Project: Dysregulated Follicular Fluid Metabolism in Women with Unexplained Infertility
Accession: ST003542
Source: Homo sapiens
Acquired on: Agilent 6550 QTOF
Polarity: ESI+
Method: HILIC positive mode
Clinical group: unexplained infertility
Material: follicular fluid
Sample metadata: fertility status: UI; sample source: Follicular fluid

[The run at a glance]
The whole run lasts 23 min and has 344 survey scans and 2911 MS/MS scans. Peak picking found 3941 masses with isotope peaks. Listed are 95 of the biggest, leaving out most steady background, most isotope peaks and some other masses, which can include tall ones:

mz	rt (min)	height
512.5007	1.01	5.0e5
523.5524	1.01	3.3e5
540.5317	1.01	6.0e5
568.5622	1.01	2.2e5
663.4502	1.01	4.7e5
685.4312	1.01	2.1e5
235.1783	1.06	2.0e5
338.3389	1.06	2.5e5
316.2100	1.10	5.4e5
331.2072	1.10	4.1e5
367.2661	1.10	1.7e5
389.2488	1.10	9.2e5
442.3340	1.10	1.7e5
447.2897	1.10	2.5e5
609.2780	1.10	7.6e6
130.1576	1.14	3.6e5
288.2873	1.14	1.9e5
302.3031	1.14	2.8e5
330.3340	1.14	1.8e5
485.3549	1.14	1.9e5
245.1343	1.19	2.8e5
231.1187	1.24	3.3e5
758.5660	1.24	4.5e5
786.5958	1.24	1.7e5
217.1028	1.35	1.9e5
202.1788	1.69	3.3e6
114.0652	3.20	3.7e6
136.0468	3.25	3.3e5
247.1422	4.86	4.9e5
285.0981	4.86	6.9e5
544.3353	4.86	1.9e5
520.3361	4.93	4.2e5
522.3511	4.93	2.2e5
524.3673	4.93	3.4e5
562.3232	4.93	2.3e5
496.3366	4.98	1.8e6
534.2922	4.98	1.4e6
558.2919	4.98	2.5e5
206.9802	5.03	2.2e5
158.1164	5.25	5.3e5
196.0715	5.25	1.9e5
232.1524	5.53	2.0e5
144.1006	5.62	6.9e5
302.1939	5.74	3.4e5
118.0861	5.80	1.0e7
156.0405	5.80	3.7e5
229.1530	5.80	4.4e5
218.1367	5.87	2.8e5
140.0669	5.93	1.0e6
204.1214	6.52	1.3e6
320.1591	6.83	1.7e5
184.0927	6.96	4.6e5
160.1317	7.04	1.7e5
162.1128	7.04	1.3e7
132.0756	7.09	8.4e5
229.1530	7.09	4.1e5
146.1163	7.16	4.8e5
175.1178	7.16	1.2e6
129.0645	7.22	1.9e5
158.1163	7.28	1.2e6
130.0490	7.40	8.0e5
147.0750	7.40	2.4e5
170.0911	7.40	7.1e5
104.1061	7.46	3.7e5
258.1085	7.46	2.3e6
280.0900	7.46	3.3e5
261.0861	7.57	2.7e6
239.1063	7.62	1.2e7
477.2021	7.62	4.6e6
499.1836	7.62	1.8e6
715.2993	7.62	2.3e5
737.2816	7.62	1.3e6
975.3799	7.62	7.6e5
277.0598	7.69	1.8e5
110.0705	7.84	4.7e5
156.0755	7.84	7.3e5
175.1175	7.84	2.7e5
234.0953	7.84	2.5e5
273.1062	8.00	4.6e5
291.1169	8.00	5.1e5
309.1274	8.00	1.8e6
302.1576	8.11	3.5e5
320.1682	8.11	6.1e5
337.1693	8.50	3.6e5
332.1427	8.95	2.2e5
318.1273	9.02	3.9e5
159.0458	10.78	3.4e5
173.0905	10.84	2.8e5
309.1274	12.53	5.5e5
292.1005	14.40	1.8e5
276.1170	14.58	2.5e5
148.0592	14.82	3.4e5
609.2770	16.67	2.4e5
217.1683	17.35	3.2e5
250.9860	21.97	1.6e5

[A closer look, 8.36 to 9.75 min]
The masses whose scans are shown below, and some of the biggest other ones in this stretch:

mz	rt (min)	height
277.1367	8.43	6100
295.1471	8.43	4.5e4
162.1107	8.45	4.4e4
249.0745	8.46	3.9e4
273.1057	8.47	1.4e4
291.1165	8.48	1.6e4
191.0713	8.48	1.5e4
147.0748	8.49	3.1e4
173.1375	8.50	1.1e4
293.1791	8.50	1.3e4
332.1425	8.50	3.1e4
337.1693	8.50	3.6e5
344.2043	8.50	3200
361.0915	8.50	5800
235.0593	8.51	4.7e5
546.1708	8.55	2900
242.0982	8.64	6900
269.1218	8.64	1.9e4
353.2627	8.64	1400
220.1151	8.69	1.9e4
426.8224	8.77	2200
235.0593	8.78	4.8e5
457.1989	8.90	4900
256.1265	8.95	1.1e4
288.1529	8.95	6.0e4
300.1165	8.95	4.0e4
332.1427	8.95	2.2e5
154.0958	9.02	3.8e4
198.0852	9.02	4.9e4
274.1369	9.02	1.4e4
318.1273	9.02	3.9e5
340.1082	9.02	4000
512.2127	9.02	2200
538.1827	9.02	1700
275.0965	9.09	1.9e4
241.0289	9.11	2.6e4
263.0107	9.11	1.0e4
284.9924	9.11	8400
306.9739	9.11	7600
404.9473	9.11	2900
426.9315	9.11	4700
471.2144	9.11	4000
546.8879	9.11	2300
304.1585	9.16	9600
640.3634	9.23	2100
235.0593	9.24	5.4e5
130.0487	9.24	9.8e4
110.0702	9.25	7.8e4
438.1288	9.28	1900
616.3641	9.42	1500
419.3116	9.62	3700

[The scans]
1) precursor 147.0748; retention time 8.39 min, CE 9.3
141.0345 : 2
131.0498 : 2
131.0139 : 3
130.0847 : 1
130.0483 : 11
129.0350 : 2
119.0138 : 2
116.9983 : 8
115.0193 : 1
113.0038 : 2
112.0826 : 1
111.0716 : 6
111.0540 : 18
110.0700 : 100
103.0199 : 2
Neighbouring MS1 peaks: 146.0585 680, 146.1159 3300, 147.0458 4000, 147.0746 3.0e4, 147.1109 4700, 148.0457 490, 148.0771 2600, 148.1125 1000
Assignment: The ion is C5H11N2O3+. This scan alone may not settle the call.

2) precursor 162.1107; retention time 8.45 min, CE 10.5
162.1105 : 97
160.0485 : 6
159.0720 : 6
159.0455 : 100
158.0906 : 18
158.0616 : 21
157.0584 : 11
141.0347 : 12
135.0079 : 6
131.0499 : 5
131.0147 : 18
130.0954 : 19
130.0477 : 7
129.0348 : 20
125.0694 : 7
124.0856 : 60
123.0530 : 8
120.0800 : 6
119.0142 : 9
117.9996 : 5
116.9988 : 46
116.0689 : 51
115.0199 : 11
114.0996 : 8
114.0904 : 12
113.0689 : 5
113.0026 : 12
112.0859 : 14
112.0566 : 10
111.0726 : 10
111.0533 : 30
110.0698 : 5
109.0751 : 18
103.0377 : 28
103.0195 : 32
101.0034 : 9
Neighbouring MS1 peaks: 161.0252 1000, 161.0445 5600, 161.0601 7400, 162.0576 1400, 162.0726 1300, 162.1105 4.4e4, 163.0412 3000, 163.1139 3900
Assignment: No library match. No confident formula. Precursor loses C2H6O to 116.0689, C3H9N to 103.0377. Small ions: 116.0689 C5H10NO2+, 103.0377 C4H7O3+.

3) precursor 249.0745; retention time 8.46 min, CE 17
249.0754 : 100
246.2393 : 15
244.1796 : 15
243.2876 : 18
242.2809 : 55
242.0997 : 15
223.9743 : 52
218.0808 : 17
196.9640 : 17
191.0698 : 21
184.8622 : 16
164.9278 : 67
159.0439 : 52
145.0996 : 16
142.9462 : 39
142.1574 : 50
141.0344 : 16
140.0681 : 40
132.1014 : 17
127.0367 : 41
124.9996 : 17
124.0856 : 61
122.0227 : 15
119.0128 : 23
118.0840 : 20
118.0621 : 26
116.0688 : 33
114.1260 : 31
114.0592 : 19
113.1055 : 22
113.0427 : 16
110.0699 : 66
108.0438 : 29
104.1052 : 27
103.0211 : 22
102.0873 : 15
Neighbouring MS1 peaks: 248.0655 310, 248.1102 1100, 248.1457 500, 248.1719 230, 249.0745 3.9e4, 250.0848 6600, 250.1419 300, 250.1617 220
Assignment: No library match. No confident formula. Small ions: 124.0856 C6H10N3+, 116.0688 C5H10NO2+, 110.0699 C5H8N3+, 108.0438 C6H6NO+, 104.1052 C5H14NO+. Often a marker: 110.0699 (histidine immonium), 104.1052 (choline); isomers are possible.

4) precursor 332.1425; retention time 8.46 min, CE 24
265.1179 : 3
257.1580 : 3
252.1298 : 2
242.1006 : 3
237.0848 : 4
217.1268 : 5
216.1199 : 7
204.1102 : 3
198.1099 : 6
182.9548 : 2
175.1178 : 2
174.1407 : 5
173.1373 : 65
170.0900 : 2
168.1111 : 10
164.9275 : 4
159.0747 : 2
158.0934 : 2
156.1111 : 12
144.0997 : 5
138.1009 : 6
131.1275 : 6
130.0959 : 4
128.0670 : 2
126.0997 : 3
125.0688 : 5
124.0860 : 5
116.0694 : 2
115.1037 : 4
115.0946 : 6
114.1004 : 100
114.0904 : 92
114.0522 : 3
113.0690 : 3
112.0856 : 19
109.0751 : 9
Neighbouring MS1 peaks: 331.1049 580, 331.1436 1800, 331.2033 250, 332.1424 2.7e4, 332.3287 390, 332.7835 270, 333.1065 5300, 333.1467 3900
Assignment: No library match. No confident formula. Precursor loses C6H8O6 to 156.1111. Small ions: 173.1373 C7H17N4O+, 168.1111 C8H14N3O+, 156.1111 C7H14N3O+, 112.0856 C5H10N3+, 109.0751 C6H9N2+.

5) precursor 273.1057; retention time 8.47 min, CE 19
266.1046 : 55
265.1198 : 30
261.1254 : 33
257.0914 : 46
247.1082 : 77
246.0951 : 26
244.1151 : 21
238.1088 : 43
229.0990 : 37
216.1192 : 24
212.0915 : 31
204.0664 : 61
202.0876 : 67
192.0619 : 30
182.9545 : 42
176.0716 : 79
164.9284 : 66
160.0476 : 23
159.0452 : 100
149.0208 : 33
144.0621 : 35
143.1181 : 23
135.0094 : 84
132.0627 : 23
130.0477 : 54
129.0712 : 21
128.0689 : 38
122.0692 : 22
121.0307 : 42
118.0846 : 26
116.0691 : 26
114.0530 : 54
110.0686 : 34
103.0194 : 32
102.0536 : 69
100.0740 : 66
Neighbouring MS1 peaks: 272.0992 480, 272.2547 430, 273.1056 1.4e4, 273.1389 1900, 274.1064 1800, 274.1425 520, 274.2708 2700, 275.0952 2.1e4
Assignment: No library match. No confident formula. Precursor loses HCN to 246.0951. Small ions: 118.0846 C5H12NO2+, 116.0691 C5H10NO2+, 102.0536 C4H8NO2+.

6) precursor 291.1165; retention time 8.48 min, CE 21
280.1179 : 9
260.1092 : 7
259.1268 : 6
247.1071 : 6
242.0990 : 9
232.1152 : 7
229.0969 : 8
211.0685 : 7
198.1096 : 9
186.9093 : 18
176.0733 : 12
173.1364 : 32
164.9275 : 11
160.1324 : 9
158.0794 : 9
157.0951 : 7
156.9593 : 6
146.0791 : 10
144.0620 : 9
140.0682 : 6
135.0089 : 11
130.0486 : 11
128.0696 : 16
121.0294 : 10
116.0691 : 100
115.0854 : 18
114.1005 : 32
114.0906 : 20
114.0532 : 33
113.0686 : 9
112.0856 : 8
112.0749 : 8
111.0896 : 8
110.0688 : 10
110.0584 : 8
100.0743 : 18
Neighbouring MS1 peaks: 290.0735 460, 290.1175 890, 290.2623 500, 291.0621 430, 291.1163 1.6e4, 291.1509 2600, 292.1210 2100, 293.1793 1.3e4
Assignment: Best ion formula, uncertain: C11H19N2O7+. Another ion of the same compound would help confirm this.

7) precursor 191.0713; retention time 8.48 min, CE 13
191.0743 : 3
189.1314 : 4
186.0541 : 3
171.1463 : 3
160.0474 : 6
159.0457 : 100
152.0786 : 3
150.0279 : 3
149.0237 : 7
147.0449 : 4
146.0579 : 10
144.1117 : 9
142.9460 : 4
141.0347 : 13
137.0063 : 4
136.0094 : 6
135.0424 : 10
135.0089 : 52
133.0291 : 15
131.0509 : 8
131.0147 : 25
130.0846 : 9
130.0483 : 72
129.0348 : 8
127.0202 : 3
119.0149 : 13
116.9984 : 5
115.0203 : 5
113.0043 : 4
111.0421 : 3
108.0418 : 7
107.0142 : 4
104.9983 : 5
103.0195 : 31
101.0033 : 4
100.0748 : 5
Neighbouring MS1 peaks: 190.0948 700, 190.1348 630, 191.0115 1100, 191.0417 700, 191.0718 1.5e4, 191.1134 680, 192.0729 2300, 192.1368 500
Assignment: Likely iron adduct ion: FeC7H19O2+.

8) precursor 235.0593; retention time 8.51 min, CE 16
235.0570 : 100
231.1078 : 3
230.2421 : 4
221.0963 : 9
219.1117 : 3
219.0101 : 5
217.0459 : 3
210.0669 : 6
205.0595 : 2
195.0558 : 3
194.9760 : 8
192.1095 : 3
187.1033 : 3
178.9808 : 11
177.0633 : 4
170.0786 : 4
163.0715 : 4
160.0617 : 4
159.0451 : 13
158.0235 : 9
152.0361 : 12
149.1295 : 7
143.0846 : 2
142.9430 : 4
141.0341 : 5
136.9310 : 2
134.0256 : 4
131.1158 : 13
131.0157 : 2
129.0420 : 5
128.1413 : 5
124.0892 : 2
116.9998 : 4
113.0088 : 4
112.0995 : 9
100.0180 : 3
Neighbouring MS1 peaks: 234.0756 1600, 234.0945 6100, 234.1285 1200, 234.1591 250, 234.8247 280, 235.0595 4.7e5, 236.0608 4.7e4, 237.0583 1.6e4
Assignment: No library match. No confident formula.

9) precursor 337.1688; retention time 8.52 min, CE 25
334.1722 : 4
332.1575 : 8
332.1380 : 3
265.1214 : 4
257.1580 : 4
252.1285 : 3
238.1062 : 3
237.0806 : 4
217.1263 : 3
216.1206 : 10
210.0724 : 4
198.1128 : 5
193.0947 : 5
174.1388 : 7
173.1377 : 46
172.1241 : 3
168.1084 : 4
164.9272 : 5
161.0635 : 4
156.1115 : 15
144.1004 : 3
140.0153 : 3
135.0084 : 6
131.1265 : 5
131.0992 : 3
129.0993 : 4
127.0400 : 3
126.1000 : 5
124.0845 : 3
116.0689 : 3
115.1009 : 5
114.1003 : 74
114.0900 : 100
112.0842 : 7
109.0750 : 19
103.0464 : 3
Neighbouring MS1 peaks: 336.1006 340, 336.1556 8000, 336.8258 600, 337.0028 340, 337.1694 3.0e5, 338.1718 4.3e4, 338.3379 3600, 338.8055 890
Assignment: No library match. No confident formula. Small ions: 173.1377 C7H17N4O+, 156.1115 C7H14N3O+, 109.0750 C6H9N2+.

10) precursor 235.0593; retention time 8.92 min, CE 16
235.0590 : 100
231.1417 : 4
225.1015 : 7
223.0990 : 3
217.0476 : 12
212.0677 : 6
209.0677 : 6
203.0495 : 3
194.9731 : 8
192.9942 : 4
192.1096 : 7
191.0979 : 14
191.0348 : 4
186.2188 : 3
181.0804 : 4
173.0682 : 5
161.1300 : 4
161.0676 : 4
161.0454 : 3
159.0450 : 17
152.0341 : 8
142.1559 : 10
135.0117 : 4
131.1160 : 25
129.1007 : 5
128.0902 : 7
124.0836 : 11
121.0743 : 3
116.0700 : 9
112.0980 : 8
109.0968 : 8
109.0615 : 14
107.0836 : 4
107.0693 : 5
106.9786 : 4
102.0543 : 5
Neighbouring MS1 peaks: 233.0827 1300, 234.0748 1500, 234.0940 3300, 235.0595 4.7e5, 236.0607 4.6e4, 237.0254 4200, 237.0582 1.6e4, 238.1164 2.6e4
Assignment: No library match. No confident formula. Precursor loses H2O to 217.0476. Small ions: 116.0700 C5H10NO2+, 102.0543 C4H8NO2+.

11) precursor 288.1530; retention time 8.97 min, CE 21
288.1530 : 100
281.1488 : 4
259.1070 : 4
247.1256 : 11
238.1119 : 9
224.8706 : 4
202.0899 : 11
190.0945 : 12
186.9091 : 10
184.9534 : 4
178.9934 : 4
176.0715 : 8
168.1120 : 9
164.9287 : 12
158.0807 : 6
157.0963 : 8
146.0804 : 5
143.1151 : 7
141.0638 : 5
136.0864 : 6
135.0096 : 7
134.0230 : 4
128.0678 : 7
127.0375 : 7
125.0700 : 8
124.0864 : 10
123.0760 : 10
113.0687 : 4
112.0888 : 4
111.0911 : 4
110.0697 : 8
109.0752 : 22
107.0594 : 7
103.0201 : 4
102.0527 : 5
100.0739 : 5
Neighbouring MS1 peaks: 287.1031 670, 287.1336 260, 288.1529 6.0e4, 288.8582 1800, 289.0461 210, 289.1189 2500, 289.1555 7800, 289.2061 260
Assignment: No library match. No confident formula. Small ions: 146.0804 C6H12NO3+, 125.0700 C6H9N2O+, 110.0697 C5H8N3+, 109.0752 C6H9N2+, 107.0594 C6H7N2+. Often a marker: 110.0697 (histidine immonium); isomers are possible.

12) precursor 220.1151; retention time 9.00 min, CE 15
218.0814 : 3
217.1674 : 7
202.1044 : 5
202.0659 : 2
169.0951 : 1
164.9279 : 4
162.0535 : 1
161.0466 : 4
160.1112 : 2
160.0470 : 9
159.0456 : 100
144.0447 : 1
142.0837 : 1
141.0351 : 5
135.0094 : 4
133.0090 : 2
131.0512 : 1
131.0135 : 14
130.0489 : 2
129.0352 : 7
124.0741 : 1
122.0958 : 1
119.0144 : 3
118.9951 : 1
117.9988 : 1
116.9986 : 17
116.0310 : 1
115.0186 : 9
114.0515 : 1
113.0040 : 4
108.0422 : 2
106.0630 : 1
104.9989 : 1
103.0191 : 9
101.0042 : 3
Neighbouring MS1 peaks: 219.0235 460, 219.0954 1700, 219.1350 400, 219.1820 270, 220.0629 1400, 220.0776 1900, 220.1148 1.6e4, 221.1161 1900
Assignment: Best ion formula, uncertain: C9H18NO5+. This scan alone may not settle the call. Much of the strong signal is not assigned to this ion.

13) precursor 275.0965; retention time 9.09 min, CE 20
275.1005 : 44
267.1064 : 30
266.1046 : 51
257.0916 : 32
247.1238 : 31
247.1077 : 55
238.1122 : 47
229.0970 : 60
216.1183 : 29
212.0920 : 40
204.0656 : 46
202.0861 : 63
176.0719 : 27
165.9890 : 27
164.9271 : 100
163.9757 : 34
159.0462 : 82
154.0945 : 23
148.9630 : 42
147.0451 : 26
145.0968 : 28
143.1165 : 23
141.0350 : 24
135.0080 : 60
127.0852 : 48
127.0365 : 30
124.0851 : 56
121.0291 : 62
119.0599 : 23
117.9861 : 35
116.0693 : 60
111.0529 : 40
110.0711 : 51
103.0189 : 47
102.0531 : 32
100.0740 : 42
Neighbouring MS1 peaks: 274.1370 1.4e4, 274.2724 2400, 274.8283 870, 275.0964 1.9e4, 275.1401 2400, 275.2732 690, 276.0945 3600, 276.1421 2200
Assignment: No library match. No confident formula. Small ions: 116.0693 C5H10NO2+.

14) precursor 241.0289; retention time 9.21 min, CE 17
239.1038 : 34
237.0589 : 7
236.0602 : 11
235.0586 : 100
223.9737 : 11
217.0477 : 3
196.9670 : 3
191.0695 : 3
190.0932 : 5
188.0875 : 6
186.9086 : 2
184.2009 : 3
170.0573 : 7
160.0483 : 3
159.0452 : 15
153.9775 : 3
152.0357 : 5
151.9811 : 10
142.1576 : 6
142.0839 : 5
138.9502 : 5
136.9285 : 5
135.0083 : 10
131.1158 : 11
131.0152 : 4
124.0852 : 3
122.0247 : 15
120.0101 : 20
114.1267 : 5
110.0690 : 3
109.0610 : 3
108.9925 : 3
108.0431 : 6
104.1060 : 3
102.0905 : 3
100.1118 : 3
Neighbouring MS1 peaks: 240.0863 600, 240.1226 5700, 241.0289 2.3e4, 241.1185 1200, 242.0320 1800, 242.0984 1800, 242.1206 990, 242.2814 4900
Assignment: Best ion formula, uncertain: C6H13N2O4S2+. The call may need more than this one scan. Much of the strong signal is not assigned to this ion.

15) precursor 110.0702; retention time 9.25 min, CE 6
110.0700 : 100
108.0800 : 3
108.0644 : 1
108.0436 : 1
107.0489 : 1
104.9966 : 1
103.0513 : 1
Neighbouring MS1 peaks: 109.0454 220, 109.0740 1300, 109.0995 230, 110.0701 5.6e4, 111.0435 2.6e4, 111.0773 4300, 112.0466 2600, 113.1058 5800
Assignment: Best ion formula, uncertain: C5H8N3+. This scan alone may not settle the call.

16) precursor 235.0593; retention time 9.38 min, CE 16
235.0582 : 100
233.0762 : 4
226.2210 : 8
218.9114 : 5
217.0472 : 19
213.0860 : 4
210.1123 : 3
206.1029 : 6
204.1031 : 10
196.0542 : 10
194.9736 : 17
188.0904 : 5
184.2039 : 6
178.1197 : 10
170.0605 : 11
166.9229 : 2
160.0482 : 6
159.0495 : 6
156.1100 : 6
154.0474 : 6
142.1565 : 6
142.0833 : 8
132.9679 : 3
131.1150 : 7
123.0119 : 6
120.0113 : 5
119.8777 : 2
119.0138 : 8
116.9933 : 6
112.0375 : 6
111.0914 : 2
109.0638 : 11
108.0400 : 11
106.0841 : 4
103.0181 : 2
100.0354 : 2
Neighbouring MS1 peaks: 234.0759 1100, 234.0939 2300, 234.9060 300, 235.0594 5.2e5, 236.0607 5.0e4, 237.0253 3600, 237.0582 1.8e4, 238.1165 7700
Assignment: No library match. No confident formula. Precursor loses C5H8O4 to 103.0181. Small ions: 112.0375 C5H6NO2+.

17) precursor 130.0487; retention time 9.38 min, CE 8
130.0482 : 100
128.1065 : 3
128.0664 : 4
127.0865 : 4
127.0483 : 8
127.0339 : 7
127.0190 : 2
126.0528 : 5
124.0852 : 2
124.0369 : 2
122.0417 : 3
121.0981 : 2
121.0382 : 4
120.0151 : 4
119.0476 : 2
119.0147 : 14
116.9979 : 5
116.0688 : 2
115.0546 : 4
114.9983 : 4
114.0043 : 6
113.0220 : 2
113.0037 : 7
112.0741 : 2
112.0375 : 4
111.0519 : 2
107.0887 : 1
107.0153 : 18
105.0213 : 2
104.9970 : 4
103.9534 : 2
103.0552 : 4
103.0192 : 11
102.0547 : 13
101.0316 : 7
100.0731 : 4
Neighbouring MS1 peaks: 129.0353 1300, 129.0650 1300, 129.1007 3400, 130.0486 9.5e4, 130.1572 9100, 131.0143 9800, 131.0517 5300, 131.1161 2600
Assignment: Best ion formula, uncertain: C5H8NO3+.

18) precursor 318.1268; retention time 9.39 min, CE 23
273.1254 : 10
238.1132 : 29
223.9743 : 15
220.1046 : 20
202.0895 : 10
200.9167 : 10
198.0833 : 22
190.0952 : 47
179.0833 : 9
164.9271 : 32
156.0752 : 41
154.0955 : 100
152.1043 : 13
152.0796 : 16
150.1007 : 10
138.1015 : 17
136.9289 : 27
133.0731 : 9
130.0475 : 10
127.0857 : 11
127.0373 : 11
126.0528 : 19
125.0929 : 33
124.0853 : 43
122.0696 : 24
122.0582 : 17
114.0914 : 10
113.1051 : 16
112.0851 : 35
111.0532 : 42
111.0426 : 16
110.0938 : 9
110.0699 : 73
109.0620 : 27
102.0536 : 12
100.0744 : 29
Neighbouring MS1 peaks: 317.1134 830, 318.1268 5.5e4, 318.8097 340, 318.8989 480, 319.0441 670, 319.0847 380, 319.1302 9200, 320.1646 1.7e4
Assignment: Best ion formula, uncertain: C12H20N3O7+.
Structure candidates for C12H19N3O7 [M+H]+, most likely first:
- 0.17 O=C(O)C(Cc1cnc[nH]1)NC1OC(CO)C(O)C(O)C1O
- 0.17 N-(1-Deoxy-1-fructosyl)histidine, O=C(O)C(Cc1c[nH]cn1)NCC1(O)OC(CO)C(O)C1O
- 0.66 something else

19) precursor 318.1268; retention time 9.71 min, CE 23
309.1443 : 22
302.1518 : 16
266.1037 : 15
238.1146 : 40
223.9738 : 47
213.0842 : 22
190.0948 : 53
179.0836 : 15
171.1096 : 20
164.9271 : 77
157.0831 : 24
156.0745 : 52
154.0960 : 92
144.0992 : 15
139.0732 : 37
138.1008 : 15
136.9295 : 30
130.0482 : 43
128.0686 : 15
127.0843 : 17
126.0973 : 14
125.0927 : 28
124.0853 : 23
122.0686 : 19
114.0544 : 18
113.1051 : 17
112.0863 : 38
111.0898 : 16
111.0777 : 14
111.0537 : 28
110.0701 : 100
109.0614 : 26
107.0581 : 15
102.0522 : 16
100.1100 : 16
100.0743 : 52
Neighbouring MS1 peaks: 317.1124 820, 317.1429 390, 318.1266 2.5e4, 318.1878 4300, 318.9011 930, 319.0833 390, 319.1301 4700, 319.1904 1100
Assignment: Best ion formula, uncertain: C12H20N3O7+. The call may need more than this one scan.
Structure candidates for C12H19N3O7 [M+H]+, most likely first:
- 0.10 N-(1-Deoxy-1-fructosyl)histidine, O=C(O)C(Cc1c[nH]cn1)NCC1(O)OC(CO)C(O)C1O
- 0.09 <small>D</small>-Fructose-<small>L</small>-histidine, O=C(O)C(Cc1cnc[nH]1)NCC(=O)C(O)C(O)C(O)CO
- 0.81 something else

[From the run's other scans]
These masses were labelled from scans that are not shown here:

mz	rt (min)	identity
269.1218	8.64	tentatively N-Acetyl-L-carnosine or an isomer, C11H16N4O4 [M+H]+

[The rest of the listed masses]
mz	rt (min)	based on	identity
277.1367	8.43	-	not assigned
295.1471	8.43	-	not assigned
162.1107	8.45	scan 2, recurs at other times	not assigned (perhaps background, or a peak's tail)
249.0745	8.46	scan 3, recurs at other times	not assigned (perhaps background, or a peak's tail)
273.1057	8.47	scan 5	not assigned
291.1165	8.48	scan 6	tentatively C11H19N2O7+
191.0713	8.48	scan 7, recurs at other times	probably an iron adduct ion (perhaps background, or a peak's tail)
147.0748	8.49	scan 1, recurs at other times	probably C5H11N2O3+ (perhaps background, or a peak's tail)
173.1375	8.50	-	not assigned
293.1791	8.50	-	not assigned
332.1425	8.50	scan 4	not assigned
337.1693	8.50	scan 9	not assigned
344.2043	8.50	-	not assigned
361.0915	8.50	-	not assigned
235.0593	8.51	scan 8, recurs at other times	not assigned (perhaps background, or a peak's tail)
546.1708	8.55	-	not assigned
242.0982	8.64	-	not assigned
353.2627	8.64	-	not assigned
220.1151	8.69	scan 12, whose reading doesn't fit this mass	not assigned
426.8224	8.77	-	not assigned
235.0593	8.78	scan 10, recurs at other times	not assigned (perhaps background, or a peak's tail)
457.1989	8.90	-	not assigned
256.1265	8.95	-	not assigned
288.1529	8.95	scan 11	not assigned
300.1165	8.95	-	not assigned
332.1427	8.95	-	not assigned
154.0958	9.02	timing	probably an in-source fragment of the molecule that gives 318.1273 (tentatively C12H20N3O7+)
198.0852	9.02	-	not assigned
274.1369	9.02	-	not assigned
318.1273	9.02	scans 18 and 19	tentatively C12H20N3O7+
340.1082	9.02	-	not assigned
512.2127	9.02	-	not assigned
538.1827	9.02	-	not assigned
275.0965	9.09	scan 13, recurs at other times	not assigned (perhaps background, or a peak's tail)
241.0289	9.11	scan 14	tentatively C6H13N2O4S2+ (the spectrum may be mixed), which with 263.0107 and 284.9924 fits [M+H]+ of C6H12N2O4S2
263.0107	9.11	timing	probably [M+Na]+ of the molecule that gives 241.0289 (tentatively C6H12N2O4S2)
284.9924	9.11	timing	probably [M+2Na-H]+ of the molecule that gives 241.0289 (tentatively C6H12N2O4S2)
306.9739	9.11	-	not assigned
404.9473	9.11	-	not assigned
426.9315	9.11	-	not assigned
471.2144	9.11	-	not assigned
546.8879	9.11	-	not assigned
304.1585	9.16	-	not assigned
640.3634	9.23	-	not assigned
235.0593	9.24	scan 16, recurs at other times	not assigned (perhaps background, or a peak's tail)
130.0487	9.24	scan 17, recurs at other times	tentatively C5H8NO3+ (perhaps background, or a peak's tail)
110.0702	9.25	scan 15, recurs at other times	tentatively C5H8N3+ (perhaps background, or a peak's tail)
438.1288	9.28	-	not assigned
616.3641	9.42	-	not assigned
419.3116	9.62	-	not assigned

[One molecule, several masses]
- At 9.11 min, 3 masses probably come from one molecule, C6H12N2O4S2: 241.0289 [M+H]+, 263.0107 [M+Na]+ and 284.9924 [M+2Na-H]+.